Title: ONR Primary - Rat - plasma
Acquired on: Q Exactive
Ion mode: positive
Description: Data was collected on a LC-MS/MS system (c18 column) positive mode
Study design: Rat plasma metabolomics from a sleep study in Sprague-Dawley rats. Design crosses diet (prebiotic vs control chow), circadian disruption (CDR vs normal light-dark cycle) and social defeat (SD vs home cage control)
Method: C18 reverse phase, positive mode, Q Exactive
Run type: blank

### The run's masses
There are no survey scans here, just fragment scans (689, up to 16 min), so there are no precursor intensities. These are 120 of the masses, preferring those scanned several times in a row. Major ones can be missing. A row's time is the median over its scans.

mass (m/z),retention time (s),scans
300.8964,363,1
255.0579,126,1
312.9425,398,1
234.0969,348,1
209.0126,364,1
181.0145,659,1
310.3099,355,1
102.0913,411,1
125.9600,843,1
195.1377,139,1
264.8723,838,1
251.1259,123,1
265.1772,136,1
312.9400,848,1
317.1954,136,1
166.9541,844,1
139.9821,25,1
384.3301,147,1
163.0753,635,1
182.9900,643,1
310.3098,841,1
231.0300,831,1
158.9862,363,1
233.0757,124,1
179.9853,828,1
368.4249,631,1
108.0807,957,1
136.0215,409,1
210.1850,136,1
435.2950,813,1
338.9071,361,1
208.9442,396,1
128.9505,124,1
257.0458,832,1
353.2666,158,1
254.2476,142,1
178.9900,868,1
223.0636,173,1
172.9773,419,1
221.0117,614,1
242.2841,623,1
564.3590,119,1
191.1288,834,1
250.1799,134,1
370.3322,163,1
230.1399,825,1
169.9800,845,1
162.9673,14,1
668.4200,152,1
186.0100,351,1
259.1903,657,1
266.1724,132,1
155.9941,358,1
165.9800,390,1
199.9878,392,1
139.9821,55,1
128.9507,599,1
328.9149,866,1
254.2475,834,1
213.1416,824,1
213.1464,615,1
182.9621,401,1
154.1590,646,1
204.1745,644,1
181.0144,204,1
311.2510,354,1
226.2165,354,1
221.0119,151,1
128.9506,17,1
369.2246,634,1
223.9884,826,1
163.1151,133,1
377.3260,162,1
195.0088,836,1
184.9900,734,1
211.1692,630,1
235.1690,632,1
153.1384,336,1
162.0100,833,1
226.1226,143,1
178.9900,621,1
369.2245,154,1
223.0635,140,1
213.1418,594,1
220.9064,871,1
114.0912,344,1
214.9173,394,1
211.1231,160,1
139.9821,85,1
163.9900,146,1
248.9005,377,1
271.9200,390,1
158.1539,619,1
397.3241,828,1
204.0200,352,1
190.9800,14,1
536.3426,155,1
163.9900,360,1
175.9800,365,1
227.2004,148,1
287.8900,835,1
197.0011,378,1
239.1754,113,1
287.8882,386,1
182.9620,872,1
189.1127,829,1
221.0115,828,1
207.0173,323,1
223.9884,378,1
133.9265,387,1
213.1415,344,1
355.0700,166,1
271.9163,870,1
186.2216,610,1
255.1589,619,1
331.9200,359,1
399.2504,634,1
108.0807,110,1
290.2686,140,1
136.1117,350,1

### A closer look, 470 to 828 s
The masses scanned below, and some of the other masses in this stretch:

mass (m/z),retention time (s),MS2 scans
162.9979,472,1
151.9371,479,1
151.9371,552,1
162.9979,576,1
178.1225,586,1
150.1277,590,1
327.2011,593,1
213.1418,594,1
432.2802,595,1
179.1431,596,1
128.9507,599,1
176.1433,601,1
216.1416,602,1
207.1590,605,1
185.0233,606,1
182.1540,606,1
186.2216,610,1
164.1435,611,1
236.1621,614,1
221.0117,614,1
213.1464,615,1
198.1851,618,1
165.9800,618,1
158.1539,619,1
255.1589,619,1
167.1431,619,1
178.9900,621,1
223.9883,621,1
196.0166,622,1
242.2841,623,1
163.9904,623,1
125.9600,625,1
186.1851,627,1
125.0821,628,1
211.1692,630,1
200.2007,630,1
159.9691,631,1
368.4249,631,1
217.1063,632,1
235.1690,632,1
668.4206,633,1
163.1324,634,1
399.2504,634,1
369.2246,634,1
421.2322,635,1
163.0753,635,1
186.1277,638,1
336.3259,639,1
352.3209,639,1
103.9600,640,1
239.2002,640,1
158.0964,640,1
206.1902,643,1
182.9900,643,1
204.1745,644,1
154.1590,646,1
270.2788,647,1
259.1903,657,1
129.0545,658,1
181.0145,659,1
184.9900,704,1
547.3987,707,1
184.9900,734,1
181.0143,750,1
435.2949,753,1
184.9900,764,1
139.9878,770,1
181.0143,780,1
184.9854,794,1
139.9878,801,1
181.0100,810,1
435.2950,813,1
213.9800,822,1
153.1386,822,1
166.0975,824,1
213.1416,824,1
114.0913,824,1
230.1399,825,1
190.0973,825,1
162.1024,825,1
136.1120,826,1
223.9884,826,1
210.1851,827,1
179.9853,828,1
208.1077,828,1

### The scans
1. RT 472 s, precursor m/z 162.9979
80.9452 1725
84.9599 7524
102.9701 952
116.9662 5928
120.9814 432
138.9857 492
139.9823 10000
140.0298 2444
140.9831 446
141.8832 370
Likely inorganic or metal-containing ion. A better scan would help confirm this.

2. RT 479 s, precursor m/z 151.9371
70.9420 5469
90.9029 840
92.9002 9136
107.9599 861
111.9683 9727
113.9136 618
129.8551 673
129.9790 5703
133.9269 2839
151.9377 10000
Likely inorganic or metal-containing ion.

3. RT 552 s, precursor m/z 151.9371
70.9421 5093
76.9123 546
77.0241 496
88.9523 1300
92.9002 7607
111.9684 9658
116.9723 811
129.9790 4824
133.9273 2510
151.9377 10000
Likely inorganic or metal-containing ion.

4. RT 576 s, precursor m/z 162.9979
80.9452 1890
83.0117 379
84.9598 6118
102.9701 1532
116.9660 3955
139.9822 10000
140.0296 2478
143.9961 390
Likely inorganic or metal-containing ion.

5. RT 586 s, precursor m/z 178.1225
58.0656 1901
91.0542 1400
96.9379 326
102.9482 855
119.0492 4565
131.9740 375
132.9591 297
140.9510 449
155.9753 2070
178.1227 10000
The ion is C11H16NO+.
Assigned peaks:
- 58.0656 C3H8N+
- 91.0542 C7H7+
- 119.0492 C8H7O+
- 178.1227 C11H16NO+ precursor
Possible structures for C11H16NO [M]+ (probability):
- trimethyl(phenacyl)azanium, C[N+](C)(C)CC(=O)c1ccccc1 (23%)
- (3-formylphenyl)methyl-trimethylazanium, C[N+](C)(C)Cc1cccc(C=O)c1 (18%)
- (2-formylphenyl)methyl-trimethylazanium, C[N+](C)(C)Cc1ccccc1C=O (17%)
- (4-formylphenyl)methyl-trimethylazanium, C[N+](C)(C)Cc1ccc(C=O)cc1 (4%)
- other (38%)

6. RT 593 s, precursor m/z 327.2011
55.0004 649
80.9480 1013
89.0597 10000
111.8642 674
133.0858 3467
heptaethylene glycol, OCCOCCOCCOCCOCCOCCOCCO; C14H30O8, [M+H]+. No standard was run. Likely class: Organooxygen compounds.
Assigned peaks:
- 89.0597 C4H9O2+ (*CCOCCO)
- 133.0858 C6H13O3+ (*CCOCCOCCO)
Possible structures for C14H30O8 [M+H]+ (probability):
- heptaethylene glycol, OCCOCCOCCOCCOCCOCCOCCO (97%)
- other (3%)

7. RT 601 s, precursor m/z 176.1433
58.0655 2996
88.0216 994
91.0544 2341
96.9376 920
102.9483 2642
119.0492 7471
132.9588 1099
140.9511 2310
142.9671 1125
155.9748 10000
Unassigned.

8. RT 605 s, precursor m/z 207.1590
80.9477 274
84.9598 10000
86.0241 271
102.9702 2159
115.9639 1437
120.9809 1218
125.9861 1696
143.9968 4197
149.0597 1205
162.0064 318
Ion formula probably C10H23O4+. This spectrum alone may not be enough to confirm it. Much of the strong signal is not assigned to this ion.

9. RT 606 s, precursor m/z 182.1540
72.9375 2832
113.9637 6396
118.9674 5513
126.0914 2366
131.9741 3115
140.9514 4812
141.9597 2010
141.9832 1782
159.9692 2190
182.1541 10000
Likely inorganic or metal-containing ion.

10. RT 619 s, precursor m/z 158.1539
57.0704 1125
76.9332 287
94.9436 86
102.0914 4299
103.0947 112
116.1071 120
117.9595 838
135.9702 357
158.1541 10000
Ion C9H20NO+, likely [M+H]+ of C9H19NO; structure open.
Assigned peaks:
- 57.0704 C4H9+
- 102.0914 C5H12NO+
- 158.1541 C9H20NO+ precursor

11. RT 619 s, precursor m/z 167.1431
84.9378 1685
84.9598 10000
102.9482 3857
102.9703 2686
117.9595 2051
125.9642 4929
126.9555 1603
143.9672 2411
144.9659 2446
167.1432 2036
Likely inorganic or metal-containing ion.

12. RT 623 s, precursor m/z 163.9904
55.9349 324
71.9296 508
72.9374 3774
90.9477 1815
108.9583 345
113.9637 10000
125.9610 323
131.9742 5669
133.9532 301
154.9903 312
Likely inorganic or metal-containing ion.

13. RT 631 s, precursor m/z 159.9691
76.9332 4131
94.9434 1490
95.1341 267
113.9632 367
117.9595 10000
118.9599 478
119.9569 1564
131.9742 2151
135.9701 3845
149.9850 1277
Likely inorganic or metal-containing ion.

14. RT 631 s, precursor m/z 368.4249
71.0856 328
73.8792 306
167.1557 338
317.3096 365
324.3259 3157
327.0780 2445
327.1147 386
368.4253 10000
Ion formula probably C25H54N+.

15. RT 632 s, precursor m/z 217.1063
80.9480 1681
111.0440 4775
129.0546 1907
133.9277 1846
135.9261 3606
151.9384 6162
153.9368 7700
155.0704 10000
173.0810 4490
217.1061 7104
Tentatively Lactone G (AA-DEG), O=C1CCCCC(=O)OCCOCCO1 or a related isomer (C10H16O5, [M+H]+).
Assigned peaks:
- 111.0440 C6H7O2+
- 129.0546 C6H9O3+
- 155.0704 C8H11O3+
- 173.0810 C8H13O4+
- 217.1061 C10H17O5+ precursor
Possible structures for C10H16O5 [M+H]+ (probability):
- Lactone G (AA-DEG), O=C1CCCCC(=O)OCCOCCO1 (43%)
- other (57%)

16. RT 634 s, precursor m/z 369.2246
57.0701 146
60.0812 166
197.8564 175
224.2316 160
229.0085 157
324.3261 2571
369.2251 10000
Unassigned.

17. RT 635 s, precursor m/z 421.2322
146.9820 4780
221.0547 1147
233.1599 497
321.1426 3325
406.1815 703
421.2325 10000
[M+Na]+ of C18H39O7P, probably Tri(butoxyethyl)phosphate, CCCCOCCOP(=O)(OCCOCCCC)OCCOCCCC.
Assigned peaks:
- 146.9820 C2H5NaO4P+
- 221.0547 C6H15NaO5P+
- 421.2325 C18H39NaO7P+ precursor
Possible structures for C18H39O7P [M+Na]+ (probability):
- Tri(butoxyethyl)phosphate, CCCCOCCOP(=O)(OCCOCCCC)OCCOCCCC (79%)
- other (21%)

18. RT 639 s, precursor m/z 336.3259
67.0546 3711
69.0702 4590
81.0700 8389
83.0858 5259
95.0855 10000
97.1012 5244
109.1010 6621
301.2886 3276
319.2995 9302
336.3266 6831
A weak lead: FA 22:2 amide, C22H41NO, [M+H]+.
Assigned peaks:
- 67.0546 C5H7+
- 69.0702 C5H9+
- 81.0700 C6H9+
- 83.0858 C6H11+
- 95.0855 C7H11+
- 97.1012 C7H13+
- 109.1010 C8H13+
- 301.2886 C22H37+
- 319.2995 C22H39O+
- 336.3266 C22H42NO+ precursor

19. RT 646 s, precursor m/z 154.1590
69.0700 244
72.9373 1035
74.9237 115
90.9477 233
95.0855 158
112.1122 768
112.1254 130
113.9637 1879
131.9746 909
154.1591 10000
Ion formula probably C10H20N+.

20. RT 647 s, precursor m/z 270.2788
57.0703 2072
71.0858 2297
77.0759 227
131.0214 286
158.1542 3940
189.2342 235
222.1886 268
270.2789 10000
Ion C17H36NO+, likely [M+H]+ of C17H35NO; structure open.
Assigned peaks:
- 57.0703 C4H9+
- 71.0858 C5H11+
- 158.1542 C9H20NO+
- 270.2789 C17H36NO+ precursor
Possible structures for C17H35NO [M+H]+ (probability):
- N,N-bis(2-ethylhexyl)formamide, CCCCC(CC)CN(C=O)CC(CC)CCCC (20%)
- N,N-dioctylformamide, CCCCCCCCN(C=O)CCCCCCCC (6%)
- N-octylnonanamide, CCCCCCCCNC(=O)CCCCCCCC (4%)
- other (70%)

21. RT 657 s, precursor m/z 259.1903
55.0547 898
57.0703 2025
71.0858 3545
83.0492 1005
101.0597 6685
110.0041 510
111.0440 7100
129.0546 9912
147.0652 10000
Likely Mono(2-ethylhexyl) adipate, CCCCC(CC)COC(=O)CCCCC(=O)O or a close isomer (C14H26O4, [M+H]+). Likely class: Fatty Acyls.
Assigned peaks:
- 55.0547 C4H7+
- 57.0703 C4H9+
- 71.0858 C5H11+
- 83.0492 C5H7O+
- 101.0597 C5H9O2+
- 111.0440 C6H7O2+
- 129.0546 C6H9O3+
- 147.0652 C6H11O4+
Possible structures for C14H26O4 [M+H]+ (probability):
- Mono(2-ethylhexyl) adipate, CCCCC(CC)COC(=O)CCCCC(=O)O (40%)
- Diisobutyl adipate, CC(C)COC(=O)CCCCC(=O)OCC(C)C (4%)
- other (56%)

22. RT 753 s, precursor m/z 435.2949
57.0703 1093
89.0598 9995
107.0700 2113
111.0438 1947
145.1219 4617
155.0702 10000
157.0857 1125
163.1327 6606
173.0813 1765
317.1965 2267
Putatively Bis[2-(2-butoxyethoxy)ethyl] hexandioate (C22H42O8, [M+H]+): CCCCOCCOCCOC(=O)CCCCC(=O)OCCOCCOCCCC.
Assigned peaks:
- 57.0703 C4H9+ (*CCCC)
- 89.0598 C4H9O2+
- 107.0700 C4H11O3+
- 111.0438 C6H7O2+
- 145.1219 C8H17O2+ (*CCOCCOCCCC)
- 155.0702 C8H11O3+
- 157.0857 C8H13O3+
- 163.1327 C8H19O3+ (*OCCOCCOCCCC)
- 173.0813 C8H13O4+
- 317.1965 C16H29O6+ (*CCOC(=O)CCCCC(=O)OCCOCCOCCCC)

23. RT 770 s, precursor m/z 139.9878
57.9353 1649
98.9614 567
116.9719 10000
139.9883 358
Likely inorganic or metal-containing ion.

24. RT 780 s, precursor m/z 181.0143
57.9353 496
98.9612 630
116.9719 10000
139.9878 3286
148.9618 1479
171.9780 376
Likely inorganic or metal-containing ion.

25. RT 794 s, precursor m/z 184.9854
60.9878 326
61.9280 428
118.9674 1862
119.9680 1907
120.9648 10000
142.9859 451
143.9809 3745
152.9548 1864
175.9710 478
Likely inorganic or metal-containing ion.

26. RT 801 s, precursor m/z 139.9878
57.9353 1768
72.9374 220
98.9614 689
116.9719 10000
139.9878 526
Likely inorganic or metal-containing ion.

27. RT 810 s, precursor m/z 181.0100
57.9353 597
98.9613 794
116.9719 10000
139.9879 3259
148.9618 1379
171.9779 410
Likely inorganic or metal-containing ion.

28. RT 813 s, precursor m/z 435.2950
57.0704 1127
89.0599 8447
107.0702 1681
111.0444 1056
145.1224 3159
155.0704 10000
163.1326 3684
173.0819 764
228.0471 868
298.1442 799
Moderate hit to Bis[2-(2-butoxyethoxy)ethyl] hexandioate, CCCCOCCOCCOC(=O)CCCCC(=O)OCCOCCOCCCC; C22H42O8 as [M+H]+. The formula is firmer than the structure.
Assigned peaks:
- 57.0704 C4H9+
- 89.0599 C4H9O2+
- 107.0702 C4H11O3+
- 111.0444 C6H7O2+
- 145.1224 C8H17O2+
- 155.0704 C8H11O3+
- 163.1326 C8H19O3+
- 173.0819 C8H13O4+

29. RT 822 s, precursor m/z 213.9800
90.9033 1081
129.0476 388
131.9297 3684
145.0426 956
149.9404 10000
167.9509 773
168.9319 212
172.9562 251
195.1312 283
Likely inorganic or metal-containing ion.

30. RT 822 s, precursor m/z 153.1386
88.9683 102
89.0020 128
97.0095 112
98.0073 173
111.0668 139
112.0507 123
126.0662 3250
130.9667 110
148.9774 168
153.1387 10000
Ion formula probably C9H17N2+. This ion alone may not settle the call.

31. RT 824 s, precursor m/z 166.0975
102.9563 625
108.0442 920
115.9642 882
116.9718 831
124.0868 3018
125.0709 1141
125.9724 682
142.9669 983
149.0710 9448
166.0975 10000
The ion is C8H12N3O+.
Assigned peaks:
- 108.0442 C6H6NO+
- 124.0868 C6H10N3+
- 125.0709 C6H9N2O+
- 149.0710 C8H9N2O+
- 166.0975 C8H12N3O+ precursor

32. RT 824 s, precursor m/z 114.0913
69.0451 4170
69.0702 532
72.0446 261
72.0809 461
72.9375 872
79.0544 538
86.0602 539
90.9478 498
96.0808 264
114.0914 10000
Ion C6H12NO+, likely [M+H]+ of C6H11NO; structure open.

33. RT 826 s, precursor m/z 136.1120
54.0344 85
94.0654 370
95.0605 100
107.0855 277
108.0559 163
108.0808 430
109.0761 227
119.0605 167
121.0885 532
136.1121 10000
The ion is C9H14N+.
Assigned peaks:
- 54.0344 C3H4N+
- 94.0654 C6H8N+
- 107.0855 C8H11+
- 108.0808 C7H10N+
- 121.0885 C8H11N+•
- 136.1121 C9H14N+ precursor

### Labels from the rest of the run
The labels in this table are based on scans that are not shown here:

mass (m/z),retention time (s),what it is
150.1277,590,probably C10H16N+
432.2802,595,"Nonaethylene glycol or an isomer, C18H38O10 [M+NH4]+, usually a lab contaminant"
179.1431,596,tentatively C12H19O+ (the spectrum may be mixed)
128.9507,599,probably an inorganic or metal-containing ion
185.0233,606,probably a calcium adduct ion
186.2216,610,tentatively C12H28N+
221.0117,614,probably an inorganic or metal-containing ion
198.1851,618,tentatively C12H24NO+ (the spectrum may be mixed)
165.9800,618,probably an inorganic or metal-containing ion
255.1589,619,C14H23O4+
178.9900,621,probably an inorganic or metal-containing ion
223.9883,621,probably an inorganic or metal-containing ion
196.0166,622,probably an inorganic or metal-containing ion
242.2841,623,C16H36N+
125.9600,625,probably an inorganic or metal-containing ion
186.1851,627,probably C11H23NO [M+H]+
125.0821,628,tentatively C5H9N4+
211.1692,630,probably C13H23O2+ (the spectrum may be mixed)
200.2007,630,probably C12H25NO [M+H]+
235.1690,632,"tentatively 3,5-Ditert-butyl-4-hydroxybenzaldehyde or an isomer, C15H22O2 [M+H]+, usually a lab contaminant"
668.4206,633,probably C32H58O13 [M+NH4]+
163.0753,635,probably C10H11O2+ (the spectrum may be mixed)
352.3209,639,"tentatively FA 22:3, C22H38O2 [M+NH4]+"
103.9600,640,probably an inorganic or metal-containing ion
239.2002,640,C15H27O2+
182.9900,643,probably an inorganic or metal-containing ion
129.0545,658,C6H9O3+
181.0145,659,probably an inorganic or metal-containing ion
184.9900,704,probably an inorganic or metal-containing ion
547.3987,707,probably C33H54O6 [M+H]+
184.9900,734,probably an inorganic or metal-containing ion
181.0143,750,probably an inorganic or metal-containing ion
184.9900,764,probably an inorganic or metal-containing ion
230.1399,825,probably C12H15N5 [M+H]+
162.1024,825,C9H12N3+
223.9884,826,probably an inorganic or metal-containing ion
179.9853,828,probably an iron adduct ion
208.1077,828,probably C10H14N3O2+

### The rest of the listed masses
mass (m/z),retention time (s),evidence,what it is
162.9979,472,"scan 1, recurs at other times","probably an inorganic or metal-containing ion (perhaps background, or a peak's tail)"
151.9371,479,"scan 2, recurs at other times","probably an inorganic or metal-containing ion (perhaps background, or a peak's tail)"
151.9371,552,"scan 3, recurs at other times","probably an inorganic or metal-containing ion (perhaps background, or a peak's tail)"
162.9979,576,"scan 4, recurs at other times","probably an inorganic or metal-containing ion (perhaps background, or a peak's tail)"
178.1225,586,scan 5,C11H16NO+
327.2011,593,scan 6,"heptaethylene glycol, C14H30O8 [M+H]+, usually a lab contaminant"
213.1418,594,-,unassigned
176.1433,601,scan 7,unassigned
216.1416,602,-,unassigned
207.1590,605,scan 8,tentatively C10H23O4+ (the spectrum may be mixed)
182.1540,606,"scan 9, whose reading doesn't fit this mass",unassigned
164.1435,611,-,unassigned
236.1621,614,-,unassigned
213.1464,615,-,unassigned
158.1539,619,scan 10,probably C9H19NO [M+H]+
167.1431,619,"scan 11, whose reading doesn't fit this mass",unassigned
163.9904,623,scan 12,probably an inorganic or metal-containing ion
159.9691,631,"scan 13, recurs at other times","probably an inorganic or metal-containing ion (perhaps background, or a peak's tail)"
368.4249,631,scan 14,tentatively C25H54N+
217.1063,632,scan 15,"tentatively Lactone G (AA-DEG) or an isomer, C10H16O5 [M+H]+, usually a lab contaminant"
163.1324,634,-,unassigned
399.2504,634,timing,"probably [M+H]+ of the molecule that gives 421.2322 (likely Tri(butoxyethyl)phosphate), usually a lab contaminant"
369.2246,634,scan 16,unassigned
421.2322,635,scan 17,"likely Tri(butoxyethyl)phosphate, C18H39O7P [M+Na]+, usually a lab contaminant"
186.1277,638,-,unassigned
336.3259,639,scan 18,"tentatively FA 22:2 amide, C22H41NO [M+H]+, usually a lab contaminant"
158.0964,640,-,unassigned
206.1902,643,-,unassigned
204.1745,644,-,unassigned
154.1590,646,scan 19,tentatively C10H20N+
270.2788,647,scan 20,probably C17H35NO [M+H]+
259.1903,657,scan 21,"likely Mono(2-ethylhexyl) adipate or an isomer, C14H26O4 [M+H]+, usually a lab contaminant"
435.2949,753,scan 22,"putatively Bis[2-(2-butoxyethoxy)ethyl] hexandioate, C22H42O8 [M+H]+, usually a lab contaminant"
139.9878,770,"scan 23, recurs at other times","probably an inorganic or metal-containing ion (perhaps background, or a peak's tail)"
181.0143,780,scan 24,probably an inorganic or metal-containing ion
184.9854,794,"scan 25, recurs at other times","probably an inorganic or metal-containing ion (perhaps background, or a peak's tail)"
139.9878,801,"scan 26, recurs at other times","probably an inorganic or metal-containing ion (perhaps background, or a peak's tail)"
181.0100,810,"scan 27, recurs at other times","probably an inorganic or metal-containing ion (perhaps background, or a peak's tail)"
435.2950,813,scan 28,"tentatively Bis[2-(2-butoxyethoxy)ethyl] hexandioate or an isomer, C22H42O8 [M+H]+, usually a lab contaminant"
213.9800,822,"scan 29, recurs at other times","probably an inorganic or metal-containing ion (perhaps background, or a peak's tail)"
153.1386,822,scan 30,tentatively C9H17N2+
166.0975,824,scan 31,C8H12N3O+
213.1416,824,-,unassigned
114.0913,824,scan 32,probably C6H11NO [M+H]+
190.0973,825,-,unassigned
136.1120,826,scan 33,C9H14N+
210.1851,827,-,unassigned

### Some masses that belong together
- At 635 s, 2 masses probably come from one molecule, likely Tri(butoxyethyl)phosphate (C18H39O7P), usually a lab contaminant: 421.2322 [M+Na]+ and 399.2504 [M+H]+.